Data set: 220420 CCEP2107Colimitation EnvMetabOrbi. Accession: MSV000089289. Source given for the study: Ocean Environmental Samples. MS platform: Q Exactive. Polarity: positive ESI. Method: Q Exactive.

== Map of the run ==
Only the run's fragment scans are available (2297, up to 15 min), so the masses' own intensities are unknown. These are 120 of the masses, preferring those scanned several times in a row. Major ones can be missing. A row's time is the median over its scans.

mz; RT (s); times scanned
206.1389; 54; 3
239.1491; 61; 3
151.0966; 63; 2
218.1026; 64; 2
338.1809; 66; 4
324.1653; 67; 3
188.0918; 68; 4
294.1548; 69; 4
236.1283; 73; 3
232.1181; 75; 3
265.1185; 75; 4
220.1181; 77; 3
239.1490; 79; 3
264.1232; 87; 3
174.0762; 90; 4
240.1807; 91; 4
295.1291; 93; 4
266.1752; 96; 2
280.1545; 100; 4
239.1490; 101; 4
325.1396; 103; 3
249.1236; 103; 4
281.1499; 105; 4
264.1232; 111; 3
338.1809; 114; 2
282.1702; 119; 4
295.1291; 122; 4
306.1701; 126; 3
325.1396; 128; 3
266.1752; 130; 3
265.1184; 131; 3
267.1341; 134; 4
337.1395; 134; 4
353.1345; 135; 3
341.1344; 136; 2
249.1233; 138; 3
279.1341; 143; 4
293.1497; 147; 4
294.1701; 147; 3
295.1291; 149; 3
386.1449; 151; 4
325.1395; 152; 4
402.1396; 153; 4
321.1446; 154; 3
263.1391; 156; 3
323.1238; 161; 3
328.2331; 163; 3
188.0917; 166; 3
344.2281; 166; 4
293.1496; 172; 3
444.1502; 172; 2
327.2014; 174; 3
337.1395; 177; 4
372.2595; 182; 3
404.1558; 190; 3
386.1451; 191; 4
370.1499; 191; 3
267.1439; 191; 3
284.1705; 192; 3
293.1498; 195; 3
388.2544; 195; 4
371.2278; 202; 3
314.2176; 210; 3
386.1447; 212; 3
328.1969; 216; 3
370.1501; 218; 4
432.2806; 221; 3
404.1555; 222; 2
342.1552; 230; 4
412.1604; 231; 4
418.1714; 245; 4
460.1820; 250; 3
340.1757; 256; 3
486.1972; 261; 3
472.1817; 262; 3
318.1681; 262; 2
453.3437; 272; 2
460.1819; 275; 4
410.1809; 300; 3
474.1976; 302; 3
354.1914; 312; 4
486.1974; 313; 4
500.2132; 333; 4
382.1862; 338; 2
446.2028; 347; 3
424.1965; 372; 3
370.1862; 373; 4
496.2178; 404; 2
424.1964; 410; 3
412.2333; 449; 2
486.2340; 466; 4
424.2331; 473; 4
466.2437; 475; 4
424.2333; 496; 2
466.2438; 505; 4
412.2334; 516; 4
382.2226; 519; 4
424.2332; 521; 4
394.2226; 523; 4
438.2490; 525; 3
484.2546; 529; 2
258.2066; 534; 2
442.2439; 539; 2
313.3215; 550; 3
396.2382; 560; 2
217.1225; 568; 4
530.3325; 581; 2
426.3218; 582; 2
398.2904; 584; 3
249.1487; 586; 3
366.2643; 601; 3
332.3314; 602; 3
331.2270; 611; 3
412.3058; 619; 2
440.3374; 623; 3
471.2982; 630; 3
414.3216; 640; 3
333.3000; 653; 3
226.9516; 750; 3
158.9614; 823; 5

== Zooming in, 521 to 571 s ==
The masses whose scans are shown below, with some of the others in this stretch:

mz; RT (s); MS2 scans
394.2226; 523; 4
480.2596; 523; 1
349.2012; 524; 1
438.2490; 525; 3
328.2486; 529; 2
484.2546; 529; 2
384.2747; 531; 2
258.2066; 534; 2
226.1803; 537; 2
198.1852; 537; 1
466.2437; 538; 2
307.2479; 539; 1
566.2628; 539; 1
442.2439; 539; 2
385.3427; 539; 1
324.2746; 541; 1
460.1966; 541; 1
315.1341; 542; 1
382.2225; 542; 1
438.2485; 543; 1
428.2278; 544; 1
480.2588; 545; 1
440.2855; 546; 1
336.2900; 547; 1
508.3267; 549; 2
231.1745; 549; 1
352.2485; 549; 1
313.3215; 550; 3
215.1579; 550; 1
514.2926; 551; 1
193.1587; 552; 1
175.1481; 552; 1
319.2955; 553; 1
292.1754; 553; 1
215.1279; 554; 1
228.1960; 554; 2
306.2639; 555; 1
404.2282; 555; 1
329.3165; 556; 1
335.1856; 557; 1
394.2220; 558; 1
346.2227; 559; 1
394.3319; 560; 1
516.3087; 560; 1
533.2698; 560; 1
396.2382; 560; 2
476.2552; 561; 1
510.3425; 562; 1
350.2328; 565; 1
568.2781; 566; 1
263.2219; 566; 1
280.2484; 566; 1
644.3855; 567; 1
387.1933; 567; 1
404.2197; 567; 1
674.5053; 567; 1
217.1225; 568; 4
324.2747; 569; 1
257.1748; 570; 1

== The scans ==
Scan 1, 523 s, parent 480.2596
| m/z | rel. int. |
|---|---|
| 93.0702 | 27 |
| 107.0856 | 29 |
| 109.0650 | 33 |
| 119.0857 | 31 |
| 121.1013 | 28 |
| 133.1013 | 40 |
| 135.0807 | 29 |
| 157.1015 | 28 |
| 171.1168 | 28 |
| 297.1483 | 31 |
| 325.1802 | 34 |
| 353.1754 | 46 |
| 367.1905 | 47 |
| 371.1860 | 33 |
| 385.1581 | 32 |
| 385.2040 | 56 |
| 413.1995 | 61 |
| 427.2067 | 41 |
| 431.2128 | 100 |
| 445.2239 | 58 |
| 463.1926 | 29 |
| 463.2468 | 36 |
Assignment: Likely formula C25H34O8 ([M+NH4]+, ion C25H38NO8+).
Annotated peaks: m/z 445.2239 C25H33O7+ loss of H2O + NH3; m/z 371.1860 C22H27O5+; m/z 367.1905 C23H27O4+; m/z 353.1754 C22H25O4+; m/z 171.1168 C13H15+; m/z 157.1015 C12H13+; m/z 135.0807 C9H11O+; m/z 133.1013 C10H13+; m/z 121.1013 C9H13+; m/z 119.0857 C9H11+; m/z 109.0650 C7H9O+; m/z 107.0856 C8H11+; m/z 93.0702 C7H9+

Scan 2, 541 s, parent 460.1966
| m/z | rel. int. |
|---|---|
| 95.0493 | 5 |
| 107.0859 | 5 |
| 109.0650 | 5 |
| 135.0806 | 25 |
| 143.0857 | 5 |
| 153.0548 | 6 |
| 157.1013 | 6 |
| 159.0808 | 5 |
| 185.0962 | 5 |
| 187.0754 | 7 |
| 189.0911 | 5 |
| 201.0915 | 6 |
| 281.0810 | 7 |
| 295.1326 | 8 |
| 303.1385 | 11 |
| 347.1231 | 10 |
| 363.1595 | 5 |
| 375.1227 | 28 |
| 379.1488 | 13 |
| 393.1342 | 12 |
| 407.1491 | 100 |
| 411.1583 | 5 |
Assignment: Likely formula C24H26O8 ([M+NH4]+, ion C24H30NO8+).
Annotated peaks: m/z 407.1491 C24H23O6+ loss of 2 H2O + NH3; m/z 393.1342 C23H21O6+; m/z 375.1227 C23H19O5+; m/z 363.1595 C23H23O4+; m/z 303.1385 C21H19O2+; m/z 295.1326 C19H19O3+; m/z 281.0810 C17H13O4+; m/z 201.0915 C13H13O2+; m/z 189.0911 C12H13O2+; m/z 187.0754 C12H11O2+; m/z 185.0962 C13H13O+; m/z 159.0808 C11H11O+; m/z 157.1013 C12H13+; m/z 153.0548 C8H9O3+; m/z 143.0857 C11H11+; m/z 135.0806 C9H11O+; m/z 109.0650 C7H9O+; m/z 107.0859 C8H11+; m/z 95.0493 C6H7O+

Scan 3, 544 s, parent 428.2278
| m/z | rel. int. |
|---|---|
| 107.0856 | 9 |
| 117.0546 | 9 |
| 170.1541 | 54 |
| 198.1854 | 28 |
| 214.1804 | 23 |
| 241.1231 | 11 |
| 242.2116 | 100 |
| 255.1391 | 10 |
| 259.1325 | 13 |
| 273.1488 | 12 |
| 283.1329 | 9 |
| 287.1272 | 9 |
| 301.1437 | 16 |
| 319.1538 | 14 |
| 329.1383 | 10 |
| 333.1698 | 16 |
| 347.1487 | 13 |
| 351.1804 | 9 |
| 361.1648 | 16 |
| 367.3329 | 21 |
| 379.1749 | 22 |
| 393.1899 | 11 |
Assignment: Best ion formula, uncertain: C21H34NO8+.
Annotated peaks: m/z 393.1899 C21H29O7+ loss of H2O + NH3; m/z 379.1749 C20H27O7+; m/z 361.1648 C20H25O6+; m/z 351.1804 C19H27O6+ loss of C2H7NO2; m/z 347.1487 C19H23O6+; m/z 333.1698 C19H25O5+; m/z 329.1383 C19H21O5+; m/z 319.1538 C18H23O5+; m/z 301.1437 C18H21O4+; m/z 283.1329 C18H19O3+; m/z 242.2116 C14H28NO2+; m/z 214.1804 C12H24NO2+; m/z 198.1854 C12H24NO+; m/z 170.1541 C10H20NO+; m/z 117.0546 C5H9O3+; m/z 107.0856 C8H11+

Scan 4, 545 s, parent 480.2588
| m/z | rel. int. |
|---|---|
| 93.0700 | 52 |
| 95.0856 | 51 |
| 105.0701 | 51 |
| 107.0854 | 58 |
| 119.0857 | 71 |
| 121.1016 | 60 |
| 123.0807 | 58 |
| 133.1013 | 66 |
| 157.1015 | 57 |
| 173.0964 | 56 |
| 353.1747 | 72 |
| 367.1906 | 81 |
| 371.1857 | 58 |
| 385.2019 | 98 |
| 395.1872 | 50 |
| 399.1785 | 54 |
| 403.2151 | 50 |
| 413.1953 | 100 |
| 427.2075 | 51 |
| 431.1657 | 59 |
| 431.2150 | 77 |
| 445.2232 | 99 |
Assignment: Likely formula C25H34O8 ([M+NH4]+, ion C25H38NO8+).
Annotated peaks: m/z 445.2232 C25H33O7+ loss of H2O + NH3; m/z 413.1953 C24H29O6+; m/z 385.2019 C23H29O5+; m/z 371.1857 C22H27O5+; m/z 367.1906 C23H27O4+; m/z 353.1747 C22H25O4+; m/z 173.0964 C12H13O+; m/z 157.1015 C12H13+; m/z 133.1013 C10H13+; m/z 123.0807 C8H11O+; m/z 121.1016 C9H13+; m/z 119.0857 C9H11+; m/z 107.0854 C8H11+; m/z 105.0701 C8H9+; m/z 95.0856 C7H11+; m/z 93.0700 C7H9+

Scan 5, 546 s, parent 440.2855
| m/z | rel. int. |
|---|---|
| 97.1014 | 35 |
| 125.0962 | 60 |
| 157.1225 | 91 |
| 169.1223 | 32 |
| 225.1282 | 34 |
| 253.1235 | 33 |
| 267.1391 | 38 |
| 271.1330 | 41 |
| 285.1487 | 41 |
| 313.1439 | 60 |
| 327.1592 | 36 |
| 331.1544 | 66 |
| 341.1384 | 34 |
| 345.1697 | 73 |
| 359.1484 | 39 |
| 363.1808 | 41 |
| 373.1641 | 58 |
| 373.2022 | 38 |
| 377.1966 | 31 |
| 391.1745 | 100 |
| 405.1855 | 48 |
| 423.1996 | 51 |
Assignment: Likely formula C20H38O9 ([M+NH4]+, ion C20H42NO9+). Much of the strong signal is not assigned to this ion.

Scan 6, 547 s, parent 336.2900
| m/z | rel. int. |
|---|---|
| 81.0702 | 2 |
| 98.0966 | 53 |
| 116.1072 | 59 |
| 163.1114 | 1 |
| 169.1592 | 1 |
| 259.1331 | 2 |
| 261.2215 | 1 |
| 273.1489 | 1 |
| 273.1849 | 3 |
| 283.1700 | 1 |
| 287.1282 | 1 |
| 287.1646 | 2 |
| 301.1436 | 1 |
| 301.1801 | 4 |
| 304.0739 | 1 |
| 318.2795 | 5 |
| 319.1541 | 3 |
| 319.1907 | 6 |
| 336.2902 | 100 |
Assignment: Likely formula C21H37NO2 ([M+H]+, ion C21H38NO2+).
Annotated peaks: m/z 336.2902 C21H38NO2+ precursor; m/z 318.2795 C21H36NO+ loss of H2O; m/z 116.1072 C6H14NO+; m/z 98.0966 C6H12N+

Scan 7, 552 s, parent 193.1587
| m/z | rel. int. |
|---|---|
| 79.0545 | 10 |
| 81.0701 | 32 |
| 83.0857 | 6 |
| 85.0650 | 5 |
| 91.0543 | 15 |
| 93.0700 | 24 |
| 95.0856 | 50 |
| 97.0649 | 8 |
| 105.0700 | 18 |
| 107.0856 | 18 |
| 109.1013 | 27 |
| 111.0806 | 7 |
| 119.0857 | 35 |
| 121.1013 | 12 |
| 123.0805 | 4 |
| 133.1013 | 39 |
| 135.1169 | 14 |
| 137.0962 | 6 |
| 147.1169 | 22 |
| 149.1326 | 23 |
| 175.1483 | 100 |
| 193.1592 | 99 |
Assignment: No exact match. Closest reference: 12-Hydroxy lauric acid, O=C(O)CCCCCCCCCCCO ([M+H-2H2O]+ 181.1587), shifted by +12.0000 (+C). (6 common, 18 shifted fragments) Ion formula C13H21O+. The formula is firmer than the structure.
Annotated peaks: m/z 193.1592 C13H21O+ precursor; m/z 175.1483 C13H19+ loss of H2O; m/z 149.1326 C11H17+ loss of C2H4O; m/z 147.1169 C11H15+ loss of C2H6O; m/z 137.0962 C9H13O+ loss of C4H8; m/z 135.1169 C10H15+ loss of C3H6O; m/z 133.1013 C10H13+ loss of C3H8O; m/z 123.0805 C8H11O+ loss of C5H10; m/z 121.1013 C9H13+ loss of C4H8O; m/z 119.0857 C9H11+ loss of C4H10O; m/z 111.0806 C7H11O+ loss of C6H10; m/z 109.1013 C8H13+ loss of C5H8O; m/z 107.0856 C8H11+ loss of C5H10O; m/z 105.0700 C8H9+ loss of C5H12O; m/z 97.0649 C6H9O+ loss of C7H12; m/z 95.0856 C7H11+ loss of C6H10O; m/z 93.0700 C7H9+; m/z 91.0543 C7H7+; m/z 85.0650 C5H9O+; m/z 83.0857 C6H11+; m/z 81.0701 C6H9+; m/z 79.0545 C6H7+

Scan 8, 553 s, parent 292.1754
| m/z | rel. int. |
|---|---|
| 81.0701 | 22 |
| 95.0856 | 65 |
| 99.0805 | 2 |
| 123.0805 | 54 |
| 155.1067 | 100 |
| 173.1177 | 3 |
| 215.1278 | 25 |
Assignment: The ion is C13H26NO6+.
Annotated peaks: m/z 215.1278 C11H19O4+ loss of C2H7NO2; m/z 155.1067 C9H15O2+; m/z 123.0805 C8H11O+; m/z 95.0856 C7H11+; m/z 81.0701 C6H9+

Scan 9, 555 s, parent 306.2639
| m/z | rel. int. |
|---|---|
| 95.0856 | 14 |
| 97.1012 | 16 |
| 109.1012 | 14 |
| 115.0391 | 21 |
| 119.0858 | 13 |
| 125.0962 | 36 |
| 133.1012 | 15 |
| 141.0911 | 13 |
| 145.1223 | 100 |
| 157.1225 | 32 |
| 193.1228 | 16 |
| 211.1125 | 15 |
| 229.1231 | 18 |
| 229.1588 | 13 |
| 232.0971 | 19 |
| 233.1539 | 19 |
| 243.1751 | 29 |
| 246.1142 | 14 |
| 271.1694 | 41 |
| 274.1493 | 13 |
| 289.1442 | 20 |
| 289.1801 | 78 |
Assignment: Best ion formula, uncertain: C16H36NO4+. This ion alone may not settle the call.

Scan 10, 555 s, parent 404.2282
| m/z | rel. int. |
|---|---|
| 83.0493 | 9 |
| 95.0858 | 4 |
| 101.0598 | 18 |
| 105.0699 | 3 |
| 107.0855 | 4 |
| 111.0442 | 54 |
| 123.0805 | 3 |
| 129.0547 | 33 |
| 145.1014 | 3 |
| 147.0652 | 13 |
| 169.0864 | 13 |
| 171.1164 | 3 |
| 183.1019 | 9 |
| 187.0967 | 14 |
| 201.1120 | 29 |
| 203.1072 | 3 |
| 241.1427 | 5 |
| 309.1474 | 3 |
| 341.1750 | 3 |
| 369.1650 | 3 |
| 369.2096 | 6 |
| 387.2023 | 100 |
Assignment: Likely formula C19H30O8 ([M+NH4]+, ion C19H34NO8+).
Annotated peaks: m/z 387.2023 C19H31O8+ loss of NH3; m/z 201.1120 C10H17O4+; m/z 187.0967 C9H15O4+; m/z 183.1019 C10H15O3+; m/z 169.0864 C9H13O3+; m/z 147.0652 C6H11O4+; m/z 129.0547 C6H9O3+; m/z 111.0442 C6H7O2+; m/z 101.0598 C5H9O2+; m/z 95.0858 C7H11+; m/z 83.0493 C5H7O+

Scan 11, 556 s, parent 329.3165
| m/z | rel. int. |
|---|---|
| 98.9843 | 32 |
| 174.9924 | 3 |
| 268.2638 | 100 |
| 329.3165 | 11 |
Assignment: [M+H]+ of C19H40N2O2; a weak lead is N,N-dimethyl-3-(tetradecanoylamino)propan-1-amine oxide, CCCCCCCCCCCCCC(=O)NCCC[N+](C)(C)[O-] or something close to it.
Annotated peaks: m/z 329.3165 C19H41N2O2+ precursor; m/z 268.2638 C17H34NO+ loss of C2H7NO

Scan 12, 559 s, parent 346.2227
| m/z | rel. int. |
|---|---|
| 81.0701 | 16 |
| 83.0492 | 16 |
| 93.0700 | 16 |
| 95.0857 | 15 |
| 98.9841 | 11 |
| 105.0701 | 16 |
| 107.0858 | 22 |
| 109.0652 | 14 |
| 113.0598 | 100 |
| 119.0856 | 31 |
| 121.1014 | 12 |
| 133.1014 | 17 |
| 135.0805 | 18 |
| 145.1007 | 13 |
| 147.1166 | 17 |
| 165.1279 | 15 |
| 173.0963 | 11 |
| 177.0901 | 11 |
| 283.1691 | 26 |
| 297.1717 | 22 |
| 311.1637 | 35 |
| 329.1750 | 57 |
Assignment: Best ion formula, uncertain: C17H32NO6+. The call may need more than this one scan.
Annotated peaks: m/z 173.0963 C12H13O+; m/z 165.1279 C11H17O+; m/z 147.1166 C11H15+; m/z 145.1007 C11H13+; m/z 135.0805 C9H11O+; m/z 133.1014 C10H13+; m/z 121.1014 C9H13+; m/z 119.0856 C9H11+; m/z 113.0598 C6H9O2+; m/z 109.0652 C7H9O+; m/z 107.0858 C8H11+; m/z 105.0701 C8H9+; m/z 95.0857 C7H11+; m/z 93.0700 C7H9+; m/z 83.0492 C5H7O+; m/z 81.0701 C6H9+

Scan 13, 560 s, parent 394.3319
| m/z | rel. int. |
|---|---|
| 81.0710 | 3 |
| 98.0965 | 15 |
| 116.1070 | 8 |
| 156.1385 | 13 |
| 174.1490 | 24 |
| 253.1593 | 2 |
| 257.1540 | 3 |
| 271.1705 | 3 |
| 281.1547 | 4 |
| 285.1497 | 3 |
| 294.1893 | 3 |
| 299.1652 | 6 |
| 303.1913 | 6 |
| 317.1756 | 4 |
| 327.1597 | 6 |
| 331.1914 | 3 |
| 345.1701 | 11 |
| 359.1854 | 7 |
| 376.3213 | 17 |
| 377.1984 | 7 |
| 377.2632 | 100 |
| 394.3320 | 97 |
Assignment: The ion is C24H44NO3+. This scan alone may not settle the call.

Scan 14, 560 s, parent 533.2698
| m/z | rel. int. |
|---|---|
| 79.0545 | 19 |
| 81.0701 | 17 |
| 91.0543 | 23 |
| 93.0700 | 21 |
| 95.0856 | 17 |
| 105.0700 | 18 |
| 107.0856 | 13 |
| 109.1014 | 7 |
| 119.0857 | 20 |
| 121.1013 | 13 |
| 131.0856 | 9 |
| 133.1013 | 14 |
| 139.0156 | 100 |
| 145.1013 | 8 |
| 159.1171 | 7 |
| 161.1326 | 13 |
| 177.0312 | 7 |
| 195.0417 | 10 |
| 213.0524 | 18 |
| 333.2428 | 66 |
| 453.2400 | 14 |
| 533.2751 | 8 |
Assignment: Fragments with one fitting formula: 161.1326 C12H17+, 159.1171 C12H15+, 145.1013 C11H13+, 133.1013 C10H13+, 131.0856 C10H11+, 121.1013 C9H13+, 119.0857 C9H11+, 109.1014 C8H13+, 107.0856 C8H11+, 105.0700 C8H9+, 95.0856 C7H11+, 93.0700 C7H9+, 91.0543 C7H7+, 81.0701 C6H9+, 79.0545 C6H7+. Commonly read as 91.0543 (benzyl or tropylium), though other structures fit. Formula candidates: C26H46O7PS+, score 0.10.

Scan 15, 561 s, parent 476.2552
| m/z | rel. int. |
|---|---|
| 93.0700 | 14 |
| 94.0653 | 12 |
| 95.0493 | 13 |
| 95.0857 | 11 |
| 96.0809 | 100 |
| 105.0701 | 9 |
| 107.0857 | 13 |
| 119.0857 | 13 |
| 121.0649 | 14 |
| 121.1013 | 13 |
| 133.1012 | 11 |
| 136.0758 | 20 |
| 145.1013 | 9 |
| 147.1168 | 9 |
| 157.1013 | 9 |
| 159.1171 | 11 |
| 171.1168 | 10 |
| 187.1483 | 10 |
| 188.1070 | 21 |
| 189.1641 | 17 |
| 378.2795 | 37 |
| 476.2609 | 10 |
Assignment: Mass differences fit H3PO4 to 378.2795. Fragments with one fitting formula: 171.1168 C13H15+, 159.1171 C12H15+, 157.1013 C12H13+, 147.1168 C11H15+, 145.1013 C11H13+, 136.0758 C8H10NO+, 133.1012 C10H13+, 121.1013 C9H13+, 121.0649 C8H9O+, 119.0857 C9H11+, 107.0857 C8H11+, 105.0701 C8H9+, 96.0809 C6H10N+, 95.0857 C7H11+, 95.0493 C6H7O+, 94.0653 C6H8N+, 93.0700 C7H9+. Commonly read as 136.0758 (tyrosine immonium), though other structures fit.

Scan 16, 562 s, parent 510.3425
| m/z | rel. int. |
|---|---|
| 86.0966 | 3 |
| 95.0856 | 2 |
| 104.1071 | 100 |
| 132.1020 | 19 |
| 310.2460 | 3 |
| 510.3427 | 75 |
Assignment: [M+H]+ of C28H47NO7; probably LDGCC 18:4, CCC=CCC=CCC=CCC=CCCCCC(=O)OCC(O)COC(OCC[N+](C)(C)C)C(=O)[O-] or a near isomer. Class: Fatty Acyls.
Annotated peaks: m/z 510.3427 C28H48NO7+ precursor; m/z 132.1020 C6H14NO2+; m/z 104.1071 C5H14NO+

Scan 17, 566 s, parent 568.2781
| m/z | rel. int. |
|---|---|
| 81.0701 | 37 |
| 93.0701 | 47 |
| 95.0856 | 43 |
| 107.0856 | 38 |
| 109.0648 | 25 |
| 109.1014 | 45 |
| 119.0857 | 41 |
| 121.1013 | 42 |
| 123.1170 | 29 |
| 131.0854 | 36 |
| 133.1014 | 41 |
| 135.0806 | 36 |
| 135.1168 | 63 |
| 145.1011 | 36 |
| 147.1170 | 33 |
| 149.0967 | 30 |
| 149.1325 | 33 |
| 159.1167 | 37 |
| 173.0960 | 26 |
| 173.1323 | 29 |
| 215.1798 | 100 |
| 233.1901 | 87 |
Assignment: Tentatively the lipid SQMG 16:3 (C25H42O11S, [M+NH4]+).
Annotated peaks: m/z 233.1901 C16H25O+; m/z 215.1798 C16H23+; m/z 173.1323 C13H17+; m/z 173.0960 C12H13O+; m/z 159.1167 C12H15+; m/z 149.1325 C11H17+; m/z 149.0967 C10H13O+; m/z 147.1170 C11H15+; m/z 145.1011 C11H13+; m/z 135.1168 C10H15+; m/z 135.0806 C9H11O+; m/z 133.1014 C10H13+; m/z 131.0854 C10H11+; m/z 123.1170 C9H15+; m/z 121.1013 C9H13+; m/z 119.0857 C9H11+; m/z 109.1014 C8H13+; m/z 109.0648 C7H9O+; m/z 107.0856 C8H11+; m/z 95.0856 C7H11+; m/z 93.0701 C7H9+; m/z 81.0701 C6H9+

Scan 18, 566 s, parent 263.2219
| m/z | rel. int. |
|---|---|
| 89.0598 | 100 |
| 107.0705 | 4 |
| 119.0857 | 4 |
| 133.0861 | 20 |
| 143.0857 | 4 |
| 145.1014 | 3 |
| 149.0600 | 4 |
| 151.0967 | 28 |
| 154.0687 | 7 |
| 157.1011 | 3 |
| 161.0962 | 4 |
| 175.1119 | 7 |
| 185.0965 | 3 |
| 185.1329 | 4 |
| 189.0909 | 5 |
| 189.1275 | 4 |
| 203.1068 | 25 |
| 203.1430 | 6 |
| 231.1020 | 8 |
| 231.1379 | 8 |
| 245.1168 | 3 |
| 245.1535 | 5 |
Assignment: [M+H]+ of C14H30O4; a weak lead is 2-[2-(2-octoxyethoxy)ethoxy]ethanol, CCCCCCCCOCCOCCOCCO or something close to it.
Annotated peaks: m/z 151.0967 C6H15O4+
Candidates for C14H30O4 [M+H]+, with the chance of each: 2-[2-(2-octoxyethoxy)ethoxy]ethanol, CCCCCCCCOCCOCCOCCO 0.20; not listed 0.80

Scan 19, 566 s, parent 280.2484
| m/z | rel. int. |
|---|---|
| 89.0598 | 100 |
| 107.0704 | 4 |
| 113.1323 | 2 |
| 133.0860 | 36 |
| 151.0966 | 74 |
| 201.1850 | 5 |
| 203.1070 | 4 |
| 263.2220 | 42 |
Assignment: Appears at about the same time as scan 18, and the two masses fit one molecule, C14H30O4, as [M+H]+ there and [M+NH4]+ here. That would make the ion C14H34NO4+.
Annotated peaks: m/z 263.2220 C14H31O4+ loss of NH3; m/z 201.1850 C12H25O2+; m/z 151.0966 C6H15O4+; m/z 107.0704 C4H11O3+
Candidates for C14H30O4 [M+NH4]+, with the chance of each: 2-[2-(2-octoxyethoxy)ethoxy]ethanol, CCCCCCCCOCCOCCOCCO 0.43; not listed 0.57

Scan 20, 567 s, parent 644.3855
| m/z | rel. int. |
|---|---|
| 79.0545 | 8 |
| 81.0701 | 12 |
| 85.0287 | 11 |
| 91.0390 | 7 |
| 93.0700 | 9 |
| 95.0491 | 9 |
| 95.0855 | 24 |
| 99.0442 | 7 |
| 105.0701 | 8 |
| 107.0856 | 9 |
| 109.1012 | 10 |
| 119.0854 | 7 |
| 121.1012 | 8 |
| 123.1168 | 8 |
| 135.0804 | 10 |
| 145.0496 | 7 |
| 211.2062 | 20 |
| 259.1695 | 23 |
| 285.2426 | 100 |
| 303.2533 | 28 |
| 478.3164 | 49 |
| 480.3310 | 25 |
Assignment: The ion is C29H58NO14+. This scan alone may not settle the call.
Annotated peaks: m/z 480.3310 C27H46NO6+; m/z 478.3164 C27H44NO6+; m/z 303.2533 C17H35O4+; m/z 285.2426 C17H33O3+; m/z 259.1695 C17H23O2+; m/z 211.2062 C14H27O+; m/z 145.0496 C6H9O4+; m/z 135.0804 C9H11O+; m/z 123.1168 C9H15+; m/z 121.1012 C9H13+; m/z 119.0854 C9H11+; m/z 109.1012 C8H13+; m/z 107.0856 C8H11+; m/z 105.0701 C8H9+; m/z 99.0442 C5H7O2+; m/z 95.0855 C7H11+; m/z 95.0491 C6H7O+; m/z 93.0700 C7H9+; m/z 91.0390 C3H7O3+; m/z 85.0287 C4H5O2+; m/z 81.0701 C6H9+; m/z 79.0545 C6H7+

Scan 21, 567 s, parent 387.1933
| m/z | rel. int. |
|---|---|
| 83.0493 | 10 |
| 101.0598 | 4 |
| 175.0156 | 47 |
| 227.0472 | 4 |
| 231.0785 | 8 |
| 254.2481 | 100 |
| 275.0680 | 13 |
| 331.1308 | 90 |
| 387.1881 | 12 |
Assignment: Likely formula C21H26N2O5 ([M+H]+, ion C21H27N2O5+). Much of the strong signal is not assigned to this ion.

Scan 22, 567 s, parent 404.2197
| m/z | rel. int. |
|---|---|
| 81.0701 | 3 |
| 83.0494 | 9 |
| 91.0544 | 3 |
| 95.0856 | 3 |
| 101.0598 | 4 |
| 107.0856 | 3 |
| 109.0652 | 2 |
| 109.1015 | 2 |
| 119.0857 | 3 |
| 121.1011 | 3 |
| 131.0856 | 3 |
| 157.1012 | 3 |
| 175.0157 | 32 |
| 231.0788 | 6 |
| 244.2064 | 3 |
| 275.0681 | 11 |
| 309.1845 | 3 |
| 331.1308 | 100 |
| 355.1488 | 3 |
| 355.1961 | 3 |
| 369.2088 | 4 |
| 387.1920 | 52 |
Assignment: Elutes with scan 21, and together they fit one molecule, C21H26N2O5, as [M+H]+ there and [M+NH4]+ here. Without that clue: Likely metal adduct ion.

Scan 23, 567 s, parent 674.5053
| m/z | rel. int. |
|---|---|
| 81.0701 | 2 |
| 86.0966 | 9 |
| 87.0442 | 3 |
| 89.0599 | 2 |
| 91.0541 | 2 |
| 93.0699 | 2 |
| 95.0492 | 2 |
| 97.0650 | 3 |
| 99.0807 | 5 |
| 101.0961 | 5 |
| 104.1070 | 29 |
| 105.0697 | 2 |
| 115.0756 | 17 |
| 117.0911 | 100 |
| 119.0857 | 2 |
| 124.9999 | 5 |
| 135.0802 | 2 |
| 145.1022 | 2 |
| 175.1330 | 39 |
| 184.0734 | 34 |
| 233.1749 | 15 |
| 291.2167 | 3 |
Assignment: Fragments with one fitting formula: 117.0911 C6H13O2+, 115.0756 C6H11O2+, 104.1070 C5H14NO+, 101.0961 C6H13O+, 86.0966 C5H12N+. Commonly read as 104.1070 (choline), though other structures fit.

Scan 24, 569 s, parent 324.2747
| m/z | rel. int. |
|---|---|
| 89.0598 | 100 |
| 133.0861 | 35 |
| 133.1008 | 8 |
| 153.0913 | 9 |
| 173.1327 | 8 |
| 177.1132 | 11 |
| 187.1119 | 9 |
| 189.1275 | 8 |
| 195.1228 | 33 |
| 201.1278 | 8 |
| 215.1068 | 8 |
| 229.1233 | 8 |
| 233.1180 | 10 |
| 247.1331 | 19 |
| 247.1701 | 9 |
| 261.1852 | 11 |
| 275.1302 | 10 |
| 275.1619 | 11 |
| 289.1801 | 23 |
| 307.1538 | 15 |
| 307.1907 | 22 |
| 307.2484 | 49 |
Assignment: Best ion formula, uncertain: C16H38NO5+. This ion alone may not settle the call.
Annotated peaks: m/z 307.2484 C16H35O5+ loss of NH3; m/z 195.1228 C8H19O5+; m/z 177.1132 C8H17O4+; m/z 173.1327 C13H17+; m/z 153.0913 C9H13O2+; m/z 133.1008 C10H13+; m/z 133.0861 C6H13O3+; m/z 89.0598 C4H9O2+

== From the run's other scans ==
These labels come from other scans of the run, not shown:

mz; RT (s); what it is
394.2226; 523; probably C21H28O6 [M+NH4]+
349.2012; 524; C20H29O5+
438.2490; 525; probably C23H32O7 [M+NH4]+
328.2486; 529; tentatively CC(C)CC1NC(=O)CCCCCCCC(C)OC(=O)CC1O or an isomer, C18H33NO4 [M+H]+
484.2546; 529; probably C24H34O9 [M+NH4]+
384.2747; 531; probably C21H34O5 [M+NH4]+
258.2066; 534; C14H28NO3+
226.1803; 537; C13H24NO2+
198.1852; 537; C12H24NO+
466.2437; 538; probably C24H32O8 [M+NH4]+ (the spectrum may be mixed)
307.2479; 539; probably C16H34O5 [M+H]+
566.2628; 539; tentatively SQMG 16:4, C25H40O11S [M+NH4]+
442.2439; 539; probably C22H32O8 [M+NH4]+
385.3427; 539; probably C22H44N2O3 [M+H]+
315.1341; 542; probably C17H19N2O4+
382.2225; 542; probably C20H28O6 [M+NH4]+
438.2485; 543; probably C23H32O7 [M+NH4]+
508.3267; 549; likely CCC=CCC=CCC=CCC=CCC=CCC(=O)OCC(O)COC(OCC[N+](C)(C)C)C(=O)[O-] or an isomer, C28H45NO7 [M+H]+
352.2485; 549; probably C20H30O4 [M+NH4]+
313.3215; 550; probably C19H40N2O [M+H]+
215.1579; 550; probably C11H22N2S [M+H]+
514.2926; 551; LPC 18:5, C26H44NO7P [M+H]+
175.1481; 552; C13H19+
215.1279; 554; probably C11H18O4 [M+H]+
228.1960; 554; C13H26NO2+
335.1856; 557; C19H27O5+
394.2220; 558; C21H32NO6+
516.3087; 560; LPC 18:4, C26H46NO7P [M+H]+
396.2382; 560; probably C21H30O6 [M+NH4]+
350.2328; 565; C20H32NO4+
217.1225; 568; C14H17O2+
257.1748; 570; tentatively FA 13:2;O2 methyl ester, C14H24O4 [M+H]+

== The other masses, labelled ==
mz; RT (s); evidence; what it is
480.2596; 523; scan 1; probably C25H34O8 [M+NH4]+
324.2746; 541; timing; probably [M+NH4]+ of the molecule that gives 307.2479 (C16H34O5)
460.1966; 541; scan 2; probably C24H26O8 [M+NH4]+
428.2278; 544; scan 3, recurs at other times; tentatively C21H34NO8+ (perhaps background, or a peak's tail)
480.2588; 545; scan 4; probably C25H34O8 [M+NH4]+
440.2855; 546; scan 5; probably C20H38O9 [M+NH4]+ (the spectrum may be mixed)
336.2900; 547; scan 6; probably C21H37NO2 [M+H]+
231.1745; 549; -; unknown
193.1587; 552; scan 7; C13H21O+
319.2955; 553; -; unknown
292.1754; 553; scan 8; C13H26NO6+
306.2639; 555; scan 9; tentatively C16H36NO4+
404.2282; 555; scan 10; probably C19H30O8 [M+NH4]+
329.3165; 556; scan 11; tentatively N,N-dimethyl-3-(tetradecanoylamino)propan-1-amine oxide or an isomer, C19H40N2O2 [M+H]+, usually a lab contaminant
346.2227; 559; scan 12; tentatively C17H32NO6+
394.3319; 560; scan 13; probably C24H44NO3+
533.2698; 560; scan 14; unknown
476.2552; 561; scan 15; unknown
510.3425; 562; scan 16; likely LDGCC 18:4 or an isomer, C28H47NO7 [M+H]+
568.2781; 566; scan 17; tentatively SQMG 16:3, C25H42O11S [M+NH4]+
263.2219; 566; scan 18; tentatively 2-[2-(2-octoxyethoxy)ethoxy]ethanol or an isomer, C14H30O4 [M+H]+, usually a lab contaminant
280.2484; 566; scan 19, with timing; probably [M+NH4]+ of the molecule that gives 263.2219 (tentatively 2-[2-(2-octoxyethoxy)ethoxy]ethanol or an isomer), usually a lab contaminant
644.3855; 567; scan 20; probably C29H58NO14+
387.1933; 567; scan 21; probably C21H26N2O5 [M+H]+ (the spectrum may be mixed)
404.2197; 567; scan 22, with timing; probably [M+NH4]+ of the molecule that gives 387.1933 (C21H26N2O5)
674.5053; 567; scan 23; unknown
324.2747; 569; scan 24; tentatively C16H38NO5+

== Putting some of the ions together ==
- At 539 s, 2 masses probably come from one molecule, C16H34O5: 307.2479 [M+H]+ and 324.2746 [M+NH4]+.
- At 566 s, 2 masses probably come from one molecule, tentatively 2-[2-(2-octoxyethoxy)ethoxy]ethanol or an isomer (C14H30O4), usually a lab contaminant: 263.2219 [M+H]+ and 280.2484 [M+NH4]+.
- At 567 s, 2 masses probably come from one molecule, C21H26N2O5: 387.1933 [M+H]+ and 404.2197 [M+NH4]+.